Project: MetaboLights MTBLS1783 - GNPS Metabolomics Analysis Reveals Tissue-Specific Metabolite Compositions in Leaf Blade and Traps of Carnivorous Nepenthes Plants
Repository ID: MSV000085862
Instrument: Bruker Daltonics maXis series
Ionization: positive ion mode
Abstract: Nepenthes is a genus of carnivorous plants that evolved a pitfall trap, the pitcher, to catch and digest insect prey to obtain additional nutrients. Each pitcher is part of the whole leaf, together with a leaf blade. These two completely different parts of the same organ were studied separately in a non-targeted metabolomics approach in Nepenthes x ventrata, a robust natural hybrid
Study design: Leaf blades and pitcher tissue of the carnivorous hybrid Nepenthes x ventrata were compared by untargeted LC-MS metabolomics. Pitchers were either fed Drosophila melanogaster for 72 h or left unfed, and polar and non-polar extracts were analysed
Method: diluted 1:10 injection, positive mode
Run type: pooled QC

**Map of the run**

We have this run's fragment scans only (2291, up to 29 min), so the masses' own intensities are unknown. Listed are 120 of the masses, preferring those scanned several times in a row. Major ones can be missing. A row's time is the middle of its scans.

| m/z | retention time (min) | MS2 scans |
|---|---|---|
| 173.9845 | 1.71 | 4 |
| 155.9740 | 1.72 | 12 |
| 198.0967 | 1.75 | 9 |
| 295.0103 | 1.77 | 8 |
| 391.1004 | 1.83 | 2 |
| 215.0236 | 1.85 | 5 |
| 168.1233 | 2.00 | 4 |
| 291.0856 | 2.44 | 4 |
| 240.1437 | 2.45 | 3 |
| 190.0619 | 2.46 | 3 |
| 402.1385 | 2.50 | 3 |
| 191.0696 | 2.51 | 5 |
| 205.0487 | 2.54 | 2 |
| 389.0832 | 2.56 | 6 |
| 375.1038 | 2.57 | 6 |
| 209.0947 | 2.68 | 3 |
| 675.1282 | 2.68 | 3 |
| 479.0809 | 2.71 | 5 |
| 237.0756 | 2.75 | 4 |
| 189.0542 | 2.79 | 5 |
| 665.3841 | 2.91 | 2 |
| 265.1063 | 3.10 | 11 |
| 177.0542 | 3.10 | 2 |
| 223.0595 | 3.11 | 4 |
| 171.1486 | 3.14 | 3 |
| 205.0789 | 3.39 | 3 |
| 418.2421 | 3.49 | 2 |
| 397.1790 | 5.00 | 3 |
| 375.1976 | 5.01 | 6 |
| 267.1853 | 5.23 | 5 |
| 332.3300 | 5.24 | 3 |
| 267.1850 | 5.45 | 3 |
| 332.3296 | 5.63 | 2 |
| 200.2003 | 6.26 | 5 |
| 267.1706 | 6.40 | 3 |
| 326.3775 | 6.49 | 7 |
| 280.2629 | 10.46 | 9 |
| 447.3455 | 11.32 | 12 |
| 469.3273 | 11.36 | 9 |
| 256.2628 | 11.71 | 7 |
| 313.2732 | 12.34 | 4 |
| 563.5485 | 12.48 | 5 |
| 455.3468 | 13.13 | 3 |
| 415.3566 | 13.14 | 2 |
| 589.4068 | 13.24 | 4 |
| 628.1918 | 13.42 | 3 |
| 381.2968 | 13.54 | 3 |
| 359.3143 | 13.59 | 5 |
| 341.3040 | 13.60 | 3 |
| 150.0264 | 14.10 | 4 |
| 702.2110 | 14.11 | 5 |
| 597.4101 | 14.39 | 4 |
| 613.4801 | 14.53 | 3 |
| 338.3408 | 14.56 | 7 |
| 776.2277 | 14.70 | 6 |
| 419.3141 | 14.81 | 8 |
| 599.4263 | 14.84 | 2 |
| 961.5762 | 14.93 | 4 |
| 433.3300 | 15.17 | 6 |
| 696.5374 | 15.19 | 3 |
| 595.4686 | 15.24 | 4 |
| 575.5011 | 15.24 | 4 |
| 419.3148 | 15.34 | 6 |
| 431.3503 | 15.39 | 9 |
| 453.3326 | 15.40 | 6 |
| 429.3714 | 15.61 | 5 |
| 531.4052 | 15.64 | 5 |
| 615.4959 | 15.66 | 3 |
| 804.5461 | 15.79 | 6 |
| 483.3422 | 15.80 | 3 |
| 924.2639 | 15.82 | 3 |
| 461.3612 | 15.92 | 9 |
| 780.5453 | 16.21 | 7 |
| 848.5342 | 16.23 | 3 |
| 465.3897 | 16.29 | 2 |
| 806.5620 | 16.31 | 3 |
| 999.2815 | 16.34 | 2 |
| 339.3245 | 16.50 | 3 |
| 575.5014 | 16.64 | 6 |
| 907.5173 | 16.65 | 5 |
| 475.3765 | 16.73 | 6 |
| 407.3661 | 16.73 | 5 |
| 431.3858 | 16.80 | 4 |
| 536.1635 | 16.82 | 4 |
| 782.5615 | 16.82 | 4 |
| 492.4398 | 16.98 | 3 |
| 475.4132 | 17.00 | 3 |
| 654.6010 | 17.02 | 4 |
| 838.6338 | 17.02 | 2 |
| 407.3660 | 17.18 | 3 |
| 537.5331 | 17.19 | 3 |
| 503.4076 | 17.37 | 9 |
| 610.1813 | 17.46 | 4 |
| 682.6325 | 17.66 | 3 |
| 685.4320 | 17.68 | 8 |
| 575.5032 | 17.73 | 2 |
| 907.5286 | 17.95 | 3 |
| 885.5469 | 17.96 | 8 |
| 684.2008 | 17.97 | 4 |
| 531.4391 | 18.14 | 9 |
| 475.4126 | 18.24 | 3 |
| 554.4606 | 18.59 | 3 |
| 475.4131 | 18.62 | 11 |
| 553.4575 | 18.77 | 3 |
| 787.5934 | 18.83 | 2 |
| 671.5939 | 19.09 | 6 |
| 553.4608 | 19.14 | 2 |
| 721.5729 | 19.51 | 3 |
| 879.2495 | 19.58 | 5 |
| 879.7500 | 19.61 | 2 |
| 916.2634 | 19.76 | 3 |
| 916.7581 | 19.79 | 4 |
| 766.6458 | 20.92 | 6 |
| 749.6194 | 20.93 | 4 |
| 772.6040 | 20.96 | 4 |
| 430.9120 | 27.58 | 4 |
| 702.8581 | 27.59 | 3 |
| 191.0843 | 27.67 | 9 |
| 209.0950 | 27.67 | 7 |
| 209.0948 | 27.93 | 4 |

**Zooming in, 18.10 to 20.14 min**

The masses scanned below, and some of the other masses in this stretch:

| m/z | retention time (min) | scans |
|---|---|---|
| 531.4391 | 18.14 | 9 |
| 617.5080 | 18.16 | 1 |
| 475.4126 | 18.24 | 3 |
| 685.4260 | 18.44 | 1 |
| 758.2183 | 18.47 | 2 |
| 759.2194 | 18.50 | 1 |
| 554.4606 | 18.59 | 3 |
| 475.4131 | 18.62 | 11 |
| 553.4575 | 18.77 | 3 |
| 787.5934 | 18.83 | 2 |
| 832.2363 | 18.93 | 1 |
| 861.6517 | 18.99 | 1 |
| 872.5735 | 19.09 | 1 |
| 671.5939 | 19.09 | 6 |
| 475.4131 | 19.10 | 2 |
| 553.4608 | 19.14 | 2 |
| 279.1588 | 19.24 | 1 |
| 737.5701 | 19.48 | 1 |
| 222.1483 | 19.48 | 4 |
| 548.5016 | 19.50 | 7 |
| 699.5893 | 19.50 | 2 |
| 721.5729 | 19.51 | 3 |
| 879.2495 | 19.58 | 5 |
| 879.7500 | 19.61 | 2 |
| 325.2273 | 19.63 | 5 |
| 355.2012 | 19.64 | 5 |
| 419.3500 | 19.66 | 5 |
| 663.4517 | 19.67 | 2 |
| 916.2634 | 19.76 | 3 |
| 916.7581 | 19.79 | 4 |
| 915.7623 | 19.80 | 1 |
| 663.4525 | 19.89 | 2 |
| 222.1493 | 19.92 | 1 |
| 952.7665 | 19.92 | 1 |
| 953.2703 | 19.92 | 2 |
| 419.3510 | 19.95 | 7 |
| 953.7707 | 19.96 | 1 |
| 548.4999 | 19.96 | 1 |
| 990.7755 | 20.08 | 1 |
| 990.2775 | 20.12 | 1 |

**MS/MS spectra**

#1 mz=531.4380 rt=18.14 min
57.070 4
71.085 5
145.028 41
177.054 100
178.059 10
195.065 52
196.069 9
The ion is C34H59O4+. Estimated probability 0.99.
Fragment ions:
195.065 = C10H11O4+
177.054 = C10H9O3+
145.028 = C9H5O2+
71.085 = C5H11+
57.070 = C4H9+

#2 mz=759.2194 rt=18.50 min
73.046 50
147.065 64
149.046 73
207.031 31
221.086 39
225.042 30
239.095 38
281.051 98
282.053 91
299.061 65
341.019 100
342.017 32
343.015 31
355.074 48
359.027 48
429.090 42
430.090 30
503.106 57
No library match. No formula scored well. Small ions: 149.046 C6H5N4O+, 147.065 C6H11O4+.

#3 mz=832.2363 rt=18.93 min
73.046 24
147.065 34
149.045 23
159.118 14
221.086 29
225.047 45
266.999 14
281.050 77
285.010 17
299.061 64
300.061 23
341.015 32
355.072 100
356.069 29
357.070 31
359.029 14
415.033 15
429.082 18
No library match. No formula scored well. Small ions: 147.065 C6H11O4+.

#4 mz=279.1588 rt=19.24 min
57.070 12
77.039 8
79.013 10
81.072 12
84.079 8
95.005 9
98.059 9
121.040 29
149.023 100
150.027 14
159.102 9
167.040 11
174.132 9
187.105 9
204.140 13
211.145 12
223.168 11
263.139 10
The ion is C16H23O4+. Estimated probability 0.94.
Fragment ions:
223.168 = C14H23O2+ loss of C2O2
159.102 = C8H15O3+
149.023 = C8H5O3+
77.039 = C6H5+
57.070 = C4H9+

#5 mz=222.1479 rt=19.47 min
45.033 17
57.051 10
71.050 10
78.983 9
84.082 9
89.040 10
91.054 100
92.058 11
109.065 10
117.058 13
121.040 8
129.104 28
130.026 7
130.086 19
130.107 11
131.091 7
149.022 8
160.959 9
The ion is C13H20NO2+. Estimated probability 0.96.
Fragment ions:
130.086 = C6H12NO2+ loss of C7H8
109.065 = C7H9O+
91.054 = C7H7+
84.082 = C5H10N+
71.050 = C4H7O+
45.033 = C2H5O+

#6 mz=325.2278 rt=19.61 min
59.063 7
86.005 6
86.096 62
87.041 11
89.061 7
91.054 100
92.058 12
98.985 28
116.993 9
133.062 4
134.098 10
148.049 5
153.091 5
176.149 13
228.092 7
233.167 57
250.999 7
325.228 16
Tentative composition C21H29N2O+. This scan alone may not settle the call. Estimated probability 0.63.
Fragment ions:
325.228 = C21H29N2O+ precursor
91.054 = C7H7+
86.096 = C5H12N+

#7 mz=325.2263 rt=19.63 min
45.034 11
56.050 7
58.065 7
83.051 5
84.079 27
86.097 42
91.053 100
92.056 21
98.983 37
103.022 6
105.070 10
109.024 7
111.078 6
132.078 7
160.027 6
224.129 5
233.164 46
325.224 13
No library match. No formula scored well. Small ions: 105.070 C8H9+, 86.097 C5H12N+, 58.065 C3H8N+, 45.034 C2H5O+. Often a marker: 86.097 (leucine or isoleucine immonium); isomers are possible.

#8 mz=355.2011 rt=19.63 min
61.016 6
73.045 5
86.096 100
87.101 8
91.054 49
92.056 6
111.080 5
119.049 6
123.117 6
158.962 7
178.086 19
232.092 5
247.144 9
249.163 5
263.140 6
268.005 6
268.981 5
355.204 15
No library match. Formula candidates: C21H27N2O3+, score 0.39. Small ions: 123.117 C9H15+, 91.054 C7H7+, 86.096 C5H12N+. Often a marker: 91.054 (benzyl or tropylium), 86.096 (leucine or isoleucine immonium); isomers are possible.

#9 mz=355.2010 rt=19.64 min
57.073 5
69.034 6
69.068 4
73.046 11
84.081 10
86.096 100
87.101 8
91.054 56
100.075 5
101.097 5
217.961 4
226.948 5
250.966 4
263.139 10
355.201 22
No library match. Formula candidates: C21H27N2O3+, score 0.38. Small ions: 91.054 C7H7+, 86.096 C5H12N+, 84.081 C5H10N+, 69.034 C4H5O+. Often a marker: 91.054 (benzyl or tropylium), 86.096 (leucine or isoleucine immonium); isomers are possible.

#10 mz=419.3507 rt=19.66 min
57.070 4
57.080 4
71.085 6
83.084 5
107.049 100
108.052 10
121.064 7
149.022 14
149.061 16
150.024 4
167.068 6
Ion C27H47O3+, likely [M+H]+ of C27H46O3; structure open. This scan alone may not settle the call. Estimated probability 0.92.
Possible structures for C27H46O3 [M+H]+ (probability):
octadecyl 3-(4-hydroxyphenyl)propanoate, CCCCCCCCCCCCCCCCCCOC(=O)CCc1ccc(O)cc1, p=30%
3-(4-octadecoxyphenyl)propanoic acid, CCCCCCCCCCCCCCCCCCOc1ccc(CCC(=O)O)cc1, p=3%
none of these, p=67%
Fragment ions:
107.049 = C7H7O+
71.085 = C5H11+
57.070 = C4H9+

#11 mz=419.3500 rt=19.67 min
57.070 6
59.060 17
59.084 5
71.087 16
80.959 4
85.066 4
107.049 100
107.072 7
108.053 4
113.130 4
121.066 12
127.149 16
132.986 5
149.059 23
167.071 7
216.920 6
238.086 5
[M+H]+ of C27H46O3; a weak lead is octadecyl 3-(4-hydroxyphenyl)propanoate, CCCCCCCCCCCCCCCCCCOC(=O)CCc1ccc(O)cc1 or something close to it. This scan alone may not settle the call. Estimated probability 0.57.
Fragment ions:
149.059 = C9H9O2+
127.149 = C9H19+
107.049 = C7H7O+
85.066 = C5H9O+
57.070 = C4H9+

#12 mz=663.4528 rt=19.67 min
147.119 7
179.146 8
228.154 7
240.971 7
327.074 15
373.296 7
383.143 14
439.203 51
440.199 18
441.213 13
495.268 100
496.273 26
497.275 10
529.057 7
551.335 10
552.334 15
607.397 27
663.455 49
[M+H]+ of C42H63O4P, probably Tris(2,4-di-tert-butylphenyl)phosphate, CC(C)(C)c1ccc(OP(=O)(Oc2ccc(C(C)(C)C)cc2C(C)(C)C)Oc2ccc(C(C)(C)C)cc2C(C)(C)C)c(C(C)(C)C)c1. Estimated probability 0.80.
Possible structures for C42H63O4P [M+H]+ (probability):
Tris(2,4-di-tert-butylphenyl)phosphate, CC(C)(C)c1ccc(OP(=O)(Oc2ccc(C(C)(C)C)cc2C(C)(C)C)Oc2ccc(C(C)(C)C)cc2C(C)(C)C)c(C(C)(C)C)c1, p=80%
none of these, p=20%
Fragment ions:
663.455 = C42H64O4P+ precursor
495.268 = C30H40O4P+
439.203 = C26H32O4P+
383.143 = C22H24O4P+

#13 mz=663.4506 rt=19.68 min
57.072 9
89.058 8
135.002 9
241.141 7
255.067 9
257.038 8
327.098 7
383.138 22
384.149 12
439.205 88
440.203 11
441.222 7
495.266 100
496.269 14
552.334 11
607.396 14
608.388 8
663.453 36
[M+H]+ of C42H63O4P; a weak lead is Tris(2,4-di-tert-butylphenyl)phosphate, CC(C)(C)c1ccc(OP(=O)(Oc2ccc(C(C)(C)C)cc2C(C)(C)C)Oc2ccc(C(C)(C)C)cc2C(C)(C)C)c(C(C)(C)C)c1 or something close to it. Estimated probability 0.58.
Possible structures for C42H63O4P [M+H]+ (probability):
Tris(2,4-di-tert-butylphenyl)phosphate, CC(C)(C)c1ccc(OP(=O)(Oc2ccc(C(C)(C)C)cc2C(C)(C)C)Oc2ccc(C(C)(C)C)cc2C(C)(C)C)c(C(C)(C)C)c1, p=35%
tris(2,6-ditert-butylphenyl) phosphate, CC(C)(C)c1cccc(C(C)(C)C)c1OP(=O)(Oc1c(C(C)(C)C)cccc1C(C)(C)C)Oc1c(C(C)(C)C)cccc1C(C)(C)C, p=6%
tris(2,5-ditert-butylphenyl) phosphate, CC(C)(C)c1ccc(C(C)(C)C)c(OP(=O)(Oc2cc(C(C)(C)C)ccc2C(C)(C)C)Oc2cc(C(C)(C)C)ccc2C(C)(C)C)c1, p=4%
tris(2,3-ditert-butylphenyl) phosphate, CC(C)(C)c1cccc(OP(=O)(Oc2cccc(C(C)(C)C)c2C(C)(C)C)Oc2cccc(C(C)(C)C)c2C(C)(C)C)c1C(C)(C)C, p=4%
none of these, p=51%
Fragment ions:
663.453 = C42H64O4P+ precursor
495.266 = C30H40O4P+
439.205 = C26H32O4P+
384.149 = C22H25O4P+•

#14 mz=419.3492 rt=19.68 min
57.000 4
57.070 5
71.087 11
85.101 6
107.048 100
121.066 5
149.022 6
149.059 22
Ion C27H47O3+, likely [M+H]+ of C27H46O3; structure open. This scan alone may not settle the call. Estimated probability 0.92.
Possible structures for C27H46O3 [M+H]+ (probability):
octadecyl 3-(4-hydroxyphenyl)propanoate, CCCCCCCCCCCCCCCCCCOC(=O)CCc1ccc(O)cc1, p=30%
3-(4-octadecoxyphenyl)propanoic acid, CCCCCCCCCCCCCCCCCCOc1ccc(CCC(=O)O)cc1, p=3%
none of these, p=67%
Fragment ions:
149.059 = C9H9O2+
107.048 = C7H7O+
85.101 = C6H13+
57.070 = C4H9+

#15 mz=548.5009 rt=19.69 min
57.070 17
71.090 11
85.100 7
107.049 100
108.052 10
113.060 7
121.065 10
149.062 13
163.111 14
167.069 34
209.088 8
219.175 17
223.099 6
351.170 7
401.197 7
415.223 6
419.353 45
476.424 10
Tentative composition C35H66NO3+. Estimated probability 0.59.
Possible structures for C35H62O3 [M+NH4]+ (probability):
Irganox 1076, CCCCCCCCCCCCCCCCCCOC(=O)CCc1cc(C(C)(C)C)c(O)c(C(C)(C)C)c1, p=43%
none of these, p=57%
Fragment ions:
476.424 = C31H56O3+•
419.353 = C27H47O3+
219.175 = C15H23O+
167.069 = C9H11O3+
121.065 = C8H9O+
113.060 = C6H9O2+
107.049 = C7H7O+
85.100 = C6H13+
57.070 = C4H9+

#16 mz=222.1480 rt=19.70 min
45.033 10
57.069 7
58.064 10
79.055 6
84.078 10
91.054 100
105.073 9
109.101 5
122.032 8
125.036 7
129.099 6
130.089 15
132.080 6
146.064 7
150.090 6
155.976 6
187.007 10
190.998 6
The ion is C13H20NO2+. Estimated probability 0.98.
Fragment ions:
109.101 = C8H13+
91.054 = C7H7+
79.055 = C6H7+
58.064 = C3H8N+
45.033 = C2H5O+

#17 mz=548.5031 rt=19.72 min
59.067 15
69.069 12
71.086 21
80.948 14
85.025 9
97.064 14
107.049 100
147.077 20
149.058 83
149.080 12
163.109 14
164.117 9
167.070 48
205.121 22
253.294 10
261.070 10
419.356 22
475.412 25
Tentative composition C35H66NO3+. This scan alone may not settle the call.

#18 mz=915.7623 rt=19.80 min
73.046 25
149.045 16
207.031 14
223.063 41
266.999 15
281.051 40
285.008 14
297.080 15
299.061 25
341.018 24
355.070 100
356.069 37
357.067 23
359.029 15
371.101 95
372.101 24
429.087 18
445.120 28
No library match. No formula scored well. Small ions: 149.045 C5H9O5+.

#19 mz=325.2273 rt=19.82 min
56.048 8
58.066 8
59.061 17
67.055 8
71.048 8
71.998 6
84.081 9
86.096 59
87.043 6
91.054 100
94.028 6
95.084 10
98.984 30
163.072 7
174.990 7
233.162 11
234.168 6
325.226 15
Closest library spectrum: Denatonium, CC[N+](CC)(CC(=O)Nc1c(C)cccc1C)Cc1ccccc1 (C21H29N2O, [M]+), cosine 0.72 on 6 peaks; too weak to name it. Formula candidates: C21H29N2O+, score 0.18. Small ions: 91.054 C7H7+, 86.096 C5H12N+, 84.081 C5H10N+, 67.055 C5H7+, 59.061 C2H7N2+. Often a marker: 91.054 (benzyl or tropylium), 86.096 (leucine or isoleucine immonium); isomers are possible.

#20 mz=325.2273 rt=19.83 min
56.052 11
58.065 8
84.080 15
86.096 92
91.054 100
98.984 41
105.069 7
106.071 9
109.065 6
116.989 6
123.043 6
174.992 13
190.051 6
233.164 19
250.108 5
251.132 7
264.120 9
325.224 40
[M]+ of C21H29N2O, probably Denatonium, CC[N+](CC)(CC(=O)Nc1c(C)cccc1C)Cc1ccccc1. Estimated probability 0.87.
Possible structures for C21H29N2O [M]+ (probability):
Denatonium, CC[N+](CC)(CC(=O)Nc1c(C)cccc1C)Cc1ccccc1, p=87%
none of these, p=13%
Fragment ions:
325.224 = C21H29N2O+ precursor
233.164 = C14H21N2O+ loss of C7H8
109.065 = C7H9O+
105.069 = C8H9+
91.054 = C7H7+ benzyl/tropylium
86.096 = C5H12N+
84.080 = C5H10N+
58.065 = C3H8N+

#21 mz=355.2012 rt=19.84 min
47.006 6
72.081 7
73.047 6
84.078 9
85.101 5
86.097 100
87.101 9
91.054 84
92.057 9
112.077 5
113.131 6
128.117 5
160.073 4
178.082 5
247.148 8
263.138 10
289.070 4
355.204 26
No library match. Formula candidates: C21H27N2O3+, score 0.20. Small ions: 91.054 C7H7+, 86.097 C5H12N+, 72.081 C4H10N+. Often a marker: 91.054 (benzyl or tropylium), 86.097 (leucine or isoleucine immonium); isomers are possible.

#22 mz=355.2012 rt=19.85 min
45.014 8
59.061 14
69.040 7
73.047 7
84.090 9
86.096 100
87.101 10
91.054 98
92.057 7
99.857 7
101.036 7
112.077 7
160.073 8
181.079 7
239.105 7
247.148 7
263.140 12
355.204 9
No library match. Formula candidates: C21H27N2O3+, score 0.23. Small ions: 91.054 C7H7+, 86.096 C5H12N+, 59.061 C2H7N2+. Often a marker: 91.054 (benzyl or tropylium), 86.096 (leucine or isoleucine immonium); isomers are possible.

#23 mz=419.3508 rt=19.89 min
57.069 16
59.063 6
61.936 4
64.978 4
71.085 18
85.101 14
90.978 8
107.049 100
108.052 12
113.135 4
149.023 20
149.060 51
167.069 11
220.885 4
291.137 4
Ion C27H47O3+, likely [M+H]+ of C27H46O3; structure open. This scan alone may not settle the call. Estimated probability 0.92.
Possible structures for C27H46O3 [M+H]+ (probability):
octadecyl 3-(4-hydroxyphenyl)propanoate, CCCCCCCCCCCCCCCCCCOC(=O)CCc1ccc(O)cc1, p=30%
3-(4-octadecoxyphenyl)propanoic acid, CCCCCCCCCCCCCCCCCCOc1ccc(CCC(=O)O)cc1, p=3%
none of these, p=67%
Fragment ions:
149.060 = C9H9O2+
107.049 = C7H7O+
85.101 = C6H13+
71.085 = C5H11+
57.069 = C4H9+

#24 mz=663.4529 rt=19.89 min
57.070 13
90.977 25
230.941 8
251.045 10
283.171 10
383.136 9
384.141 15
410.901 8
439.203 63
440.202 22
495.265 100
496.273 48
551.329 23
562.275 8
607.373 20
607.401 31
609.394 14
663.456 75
Ion C42H64O4P+, likely [M+H]+ of C42H63O4P; structure open. Estimated probability 0.83.
Possible structures for C42H63O4P [M+H]+ (probability):
Tris(2,4-di-tert-butylphenyl)phosphate, CC(C)(C)c1ccc(OP(=O)(Oc2ccc(C(C)(C)C)cc2C(C)(C)C)Oc2ccc(C(C)(C)C)cc2C(C)(C)C)c(C(C)(C)C)c1, p=15%
tris(2,3-ditert-butylphenyl) phosphate, CC(C)(C)c1cccc(OP(=O)(Oc2cccc(C(C)(C)C)c2C(C)(C)C)Oc2cccc(C(C)(C)C)c2C(C)(C)C)c1C(C)(C)C, p=3%
none of these, p=82%
Fragment ions:
663.456 = C42H64O4P+ precursor
551.329 = C34H48O4P+
496.273 = C30H41O4P+•
495.265 = C30H40O4P+
439.203 = C26H32O4P+
57.070 = C4H9+

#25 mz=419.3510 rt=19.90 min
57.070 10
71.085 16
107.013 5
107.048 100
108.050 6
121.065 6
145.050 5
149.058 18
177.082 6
The ion is C27H47O3+. This scan alone may not settle the call.

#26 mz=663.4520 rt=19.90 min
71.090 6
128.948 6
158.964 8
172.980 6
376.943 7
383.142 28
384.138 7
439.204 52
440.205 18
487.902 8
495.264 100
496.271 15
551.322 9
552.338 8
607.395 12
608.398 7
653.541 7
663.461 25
[M+H]+ of C42H63O4P; a weak lead is Tris(2,4-di-tert-butylphenyl)phosphate, CC(C)(C)c1ccc(OP(=O)(Oc2ccc(C(C)(C)C)cc2C(C)(C)C)Oc2ccc(C(C)(C)C)cc2C(C)(C)C)c(C(C)(C)C)c1 or something close to it. Estimated probability 0.58.
Possible structures for C42H63O4P [M+H]+ (probability):
Tris(2,4-di-tert-butylphenyl)phosphate, CC(C)(C)c1ccc(OP(=O)(Oc2ccc(C(C)(C)C)cc2C(C)(C)C)Oc2ccc(C(C)(C)C)cc2C(C)(C)C)c(C(C)(C)C)c1, p=43%
tris(2,6-ditert-butylphenyl) phosphate, CC(C)(C)c1cccc(C(C)(C)C)c1OP(=O)(Oc1c(C(C)(C)C)cccc1C(C)(C)C)Oc1c(C(C)(C)C)cccc1C(C)(C)C, p=5%
tris(2,5-ditert-butylphenyl) phosphate, CC(C)(C)c1ccc(C(C)(C)C)c(OP(=O)(Oc2cc(C(C)(C)C)ccc2C(C)(C)C)Oc2cc(C(C)(C)C)ccc2C(C)(C)C)c1, p=3%
none of these, p=49%
Fragment ions:
663.461 = C42H64O4P+ precursor
495.264 = C30H40O4P+
439.204 = C26H32O4P+
383.142 = C22H24O4P+

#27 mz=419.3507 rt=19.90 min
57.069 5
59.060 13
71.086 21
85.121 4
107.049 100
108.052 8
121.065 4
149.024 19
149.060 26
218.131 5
Ion C27H47O3+, likely [M+H]+ of C27H46O3; structure open. Estimated probability 0.95. Likely class: Fatty Acyls.
Possible structures for C27H46O3 [M+H]+ (probability):
octadecyl 3-(4-hydroxyphenyl)propanoate, CCCCCCCCCCCCCCCCCCOC(=O)CCc1ccc(O)cc1, p=29%
none of these, p=71%
Fragment ions:
149.060 = C9H9O2+
121.065 = C8H9O+
107.049 = C7H7O+
71.086 = C5H11+
57.069 = C4H9+

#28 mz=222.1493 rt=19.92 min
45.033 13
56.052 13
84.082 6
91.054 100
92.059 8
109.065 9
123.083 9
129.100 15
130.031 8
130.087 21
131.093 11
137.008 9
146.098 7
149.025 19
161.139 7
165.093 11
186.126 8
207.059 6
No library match. No formula scored well. Small ions: 130.087 C6H12NO2+, 109.065 C7H9O+, 91.054 C7H7+, 45.033 C2H5O+. Often a marker: 91.054 (benzyl or tropylium); isomers are possible.

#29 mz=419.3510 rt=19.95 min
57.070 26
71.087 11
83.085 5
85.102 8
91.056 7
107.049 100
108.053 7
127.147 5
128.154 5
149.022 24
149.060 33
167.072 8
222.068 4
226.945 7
Ion C27H47O3+, likely [M+H]+ of C27H46O3; structure open. This scan alone may not settle the call. Estimated probability 0.92.
Possible structures for C27H46O3 [M+H]+ (probability):
octadecyl 3-(4-hydroxyphenyl)propanoate, CCCCCCCCCCCCCCCCCCOC(=O)CCc1ccc(O)cc1, p=30%
3-(4-octadecoxyphenyl)propanoic acid, CCCCCCCCCCCCCCCCCCOc1ccc(CCC(=O)O)cc1, p=3%
none of these, p=67%
Fragment ions:
149.060 = C9H9O2+
127.147 = C9H19+
107.049 = C7H7O+
85.102 = C6H13+
83.085 = C6H11+
57.070 = C4H9+

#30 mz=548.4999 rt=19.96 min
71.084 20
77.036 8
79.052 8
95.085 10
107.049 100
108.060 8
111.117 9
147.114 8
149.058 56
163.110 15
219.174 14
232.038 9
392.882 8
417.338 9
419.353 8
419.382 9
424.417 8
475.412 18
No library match. No formula scored well. Small ions: 111.117 C8H15+.

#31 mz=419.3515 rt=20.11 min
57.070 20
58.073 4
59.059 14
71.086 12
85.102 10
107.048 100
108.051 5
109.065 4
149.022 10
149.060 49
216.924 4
Ion C27H47O3+, likely [M+H]+ of C27H46O3; structure open. Estimated probability 0.98.
Possible structures for C27H46O3 [M+H]+ (probability):
octadecyl 3-(4-hydroxyphenyl)propanoate, CCCCCCCCCCCCCCCCCCOC(=O)CCc1ccc(O)cc1, p=34%
3-(4-octadecoxyphenyl)propanoic acid, CCCCCCCCCCCCCCCCCCOc1ccc(CCC(=O)O)cc1, p=4%
none of these, p=62%
Fragment ions:
149.060 = C9H9O2+
109.065 = C7H9O+
107.048 = C7H7O+
85.102 = C6H13+
71.086 = C5H11+
57.070 = C4H9+

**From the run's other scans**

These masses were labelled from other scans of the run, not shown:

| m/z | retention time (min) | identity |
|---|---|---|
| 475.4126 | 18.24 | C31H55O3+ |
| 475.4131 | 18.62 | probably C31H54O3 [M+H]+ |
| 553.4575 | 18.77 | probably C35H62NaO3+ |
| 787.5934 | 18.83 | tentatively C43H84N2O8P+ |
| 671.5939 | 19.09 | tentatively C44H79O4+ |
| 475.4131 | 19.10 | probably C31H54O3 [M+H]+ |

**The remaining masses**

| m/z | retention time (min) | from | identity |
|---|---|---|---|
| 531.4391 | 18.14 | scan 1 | C34H59O4+ |
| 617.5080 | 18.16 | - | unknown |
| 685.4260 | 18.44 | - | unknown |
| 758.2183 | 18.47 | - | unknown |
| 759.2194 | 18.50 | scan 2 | unknown |
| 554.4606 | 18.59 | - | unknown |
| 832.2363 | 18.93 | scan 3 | unknown |
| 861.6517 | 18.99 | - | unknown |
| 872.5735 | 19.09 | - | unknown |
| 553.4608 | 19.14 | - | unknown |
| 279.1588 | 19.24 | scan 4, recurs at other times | C16H23O4+ (perhaps background, or a peak's tail) |
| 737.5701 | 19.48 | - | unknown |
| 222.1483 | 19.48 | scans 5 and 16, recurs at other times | C13H20NO2+ (perhaps background, or a peak's tail) |
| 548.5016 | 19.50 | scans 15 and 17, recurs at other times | tentatively C35H66NO3+ (perhaps background, or a peak's tail) |
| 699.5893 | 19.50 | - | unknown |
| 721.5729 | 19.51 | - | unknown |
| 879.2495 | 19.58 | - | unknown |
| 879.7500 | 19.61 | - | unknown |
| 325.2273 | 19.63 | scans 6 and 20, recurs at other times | likely Denatonium, C21H29N2O [M]+, usually a lab contaminant (perhaps background, or a peak's tail) |
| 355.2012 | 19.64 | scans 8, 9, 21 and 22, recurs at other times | unknown (perhaps background, or a peak's tail) |
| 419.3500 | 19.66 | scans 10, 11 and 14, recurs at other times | tentatively octadecyl 3-(4-hydroxyphenyl)propanoate or an isomer, C27H46O3 [M+H]+, usually a lab contaminant (perhaps background, or a peak's tail) |
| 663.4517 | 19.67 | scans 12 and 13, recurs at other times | likely Tris(2,4-di-tert-butylphenyl)phosphate, C42H63O4P [M+H]+, usually a lab contaminant (perhaps background, or a peak's tail) |
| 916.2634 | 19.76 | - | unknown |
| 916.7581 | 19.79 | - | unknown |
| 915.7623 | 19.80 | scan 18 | unknown |
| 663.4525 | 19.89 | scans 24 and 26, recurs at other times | tentatively Tris(2,4-di-tert-butylphenyl)phosphate or an isomer, C42H63O4P [M+H]+, usually a lab contaminant (perhaps background, or a peak's tail) |
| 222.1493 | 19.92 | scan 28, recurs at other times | unknown (perhaps background, or a peak's tail) |
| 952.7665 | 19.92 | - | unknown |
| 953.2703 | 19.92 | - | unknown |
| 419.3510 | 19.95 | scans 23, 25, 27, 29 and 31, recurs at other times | probably C27H46O3 [M+H]+ (perhaps background, or a peak's tail) |
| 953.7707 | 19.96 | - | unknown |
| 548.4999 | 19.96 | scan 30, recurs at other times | unknown (perhaps background, or a peak's tail) |
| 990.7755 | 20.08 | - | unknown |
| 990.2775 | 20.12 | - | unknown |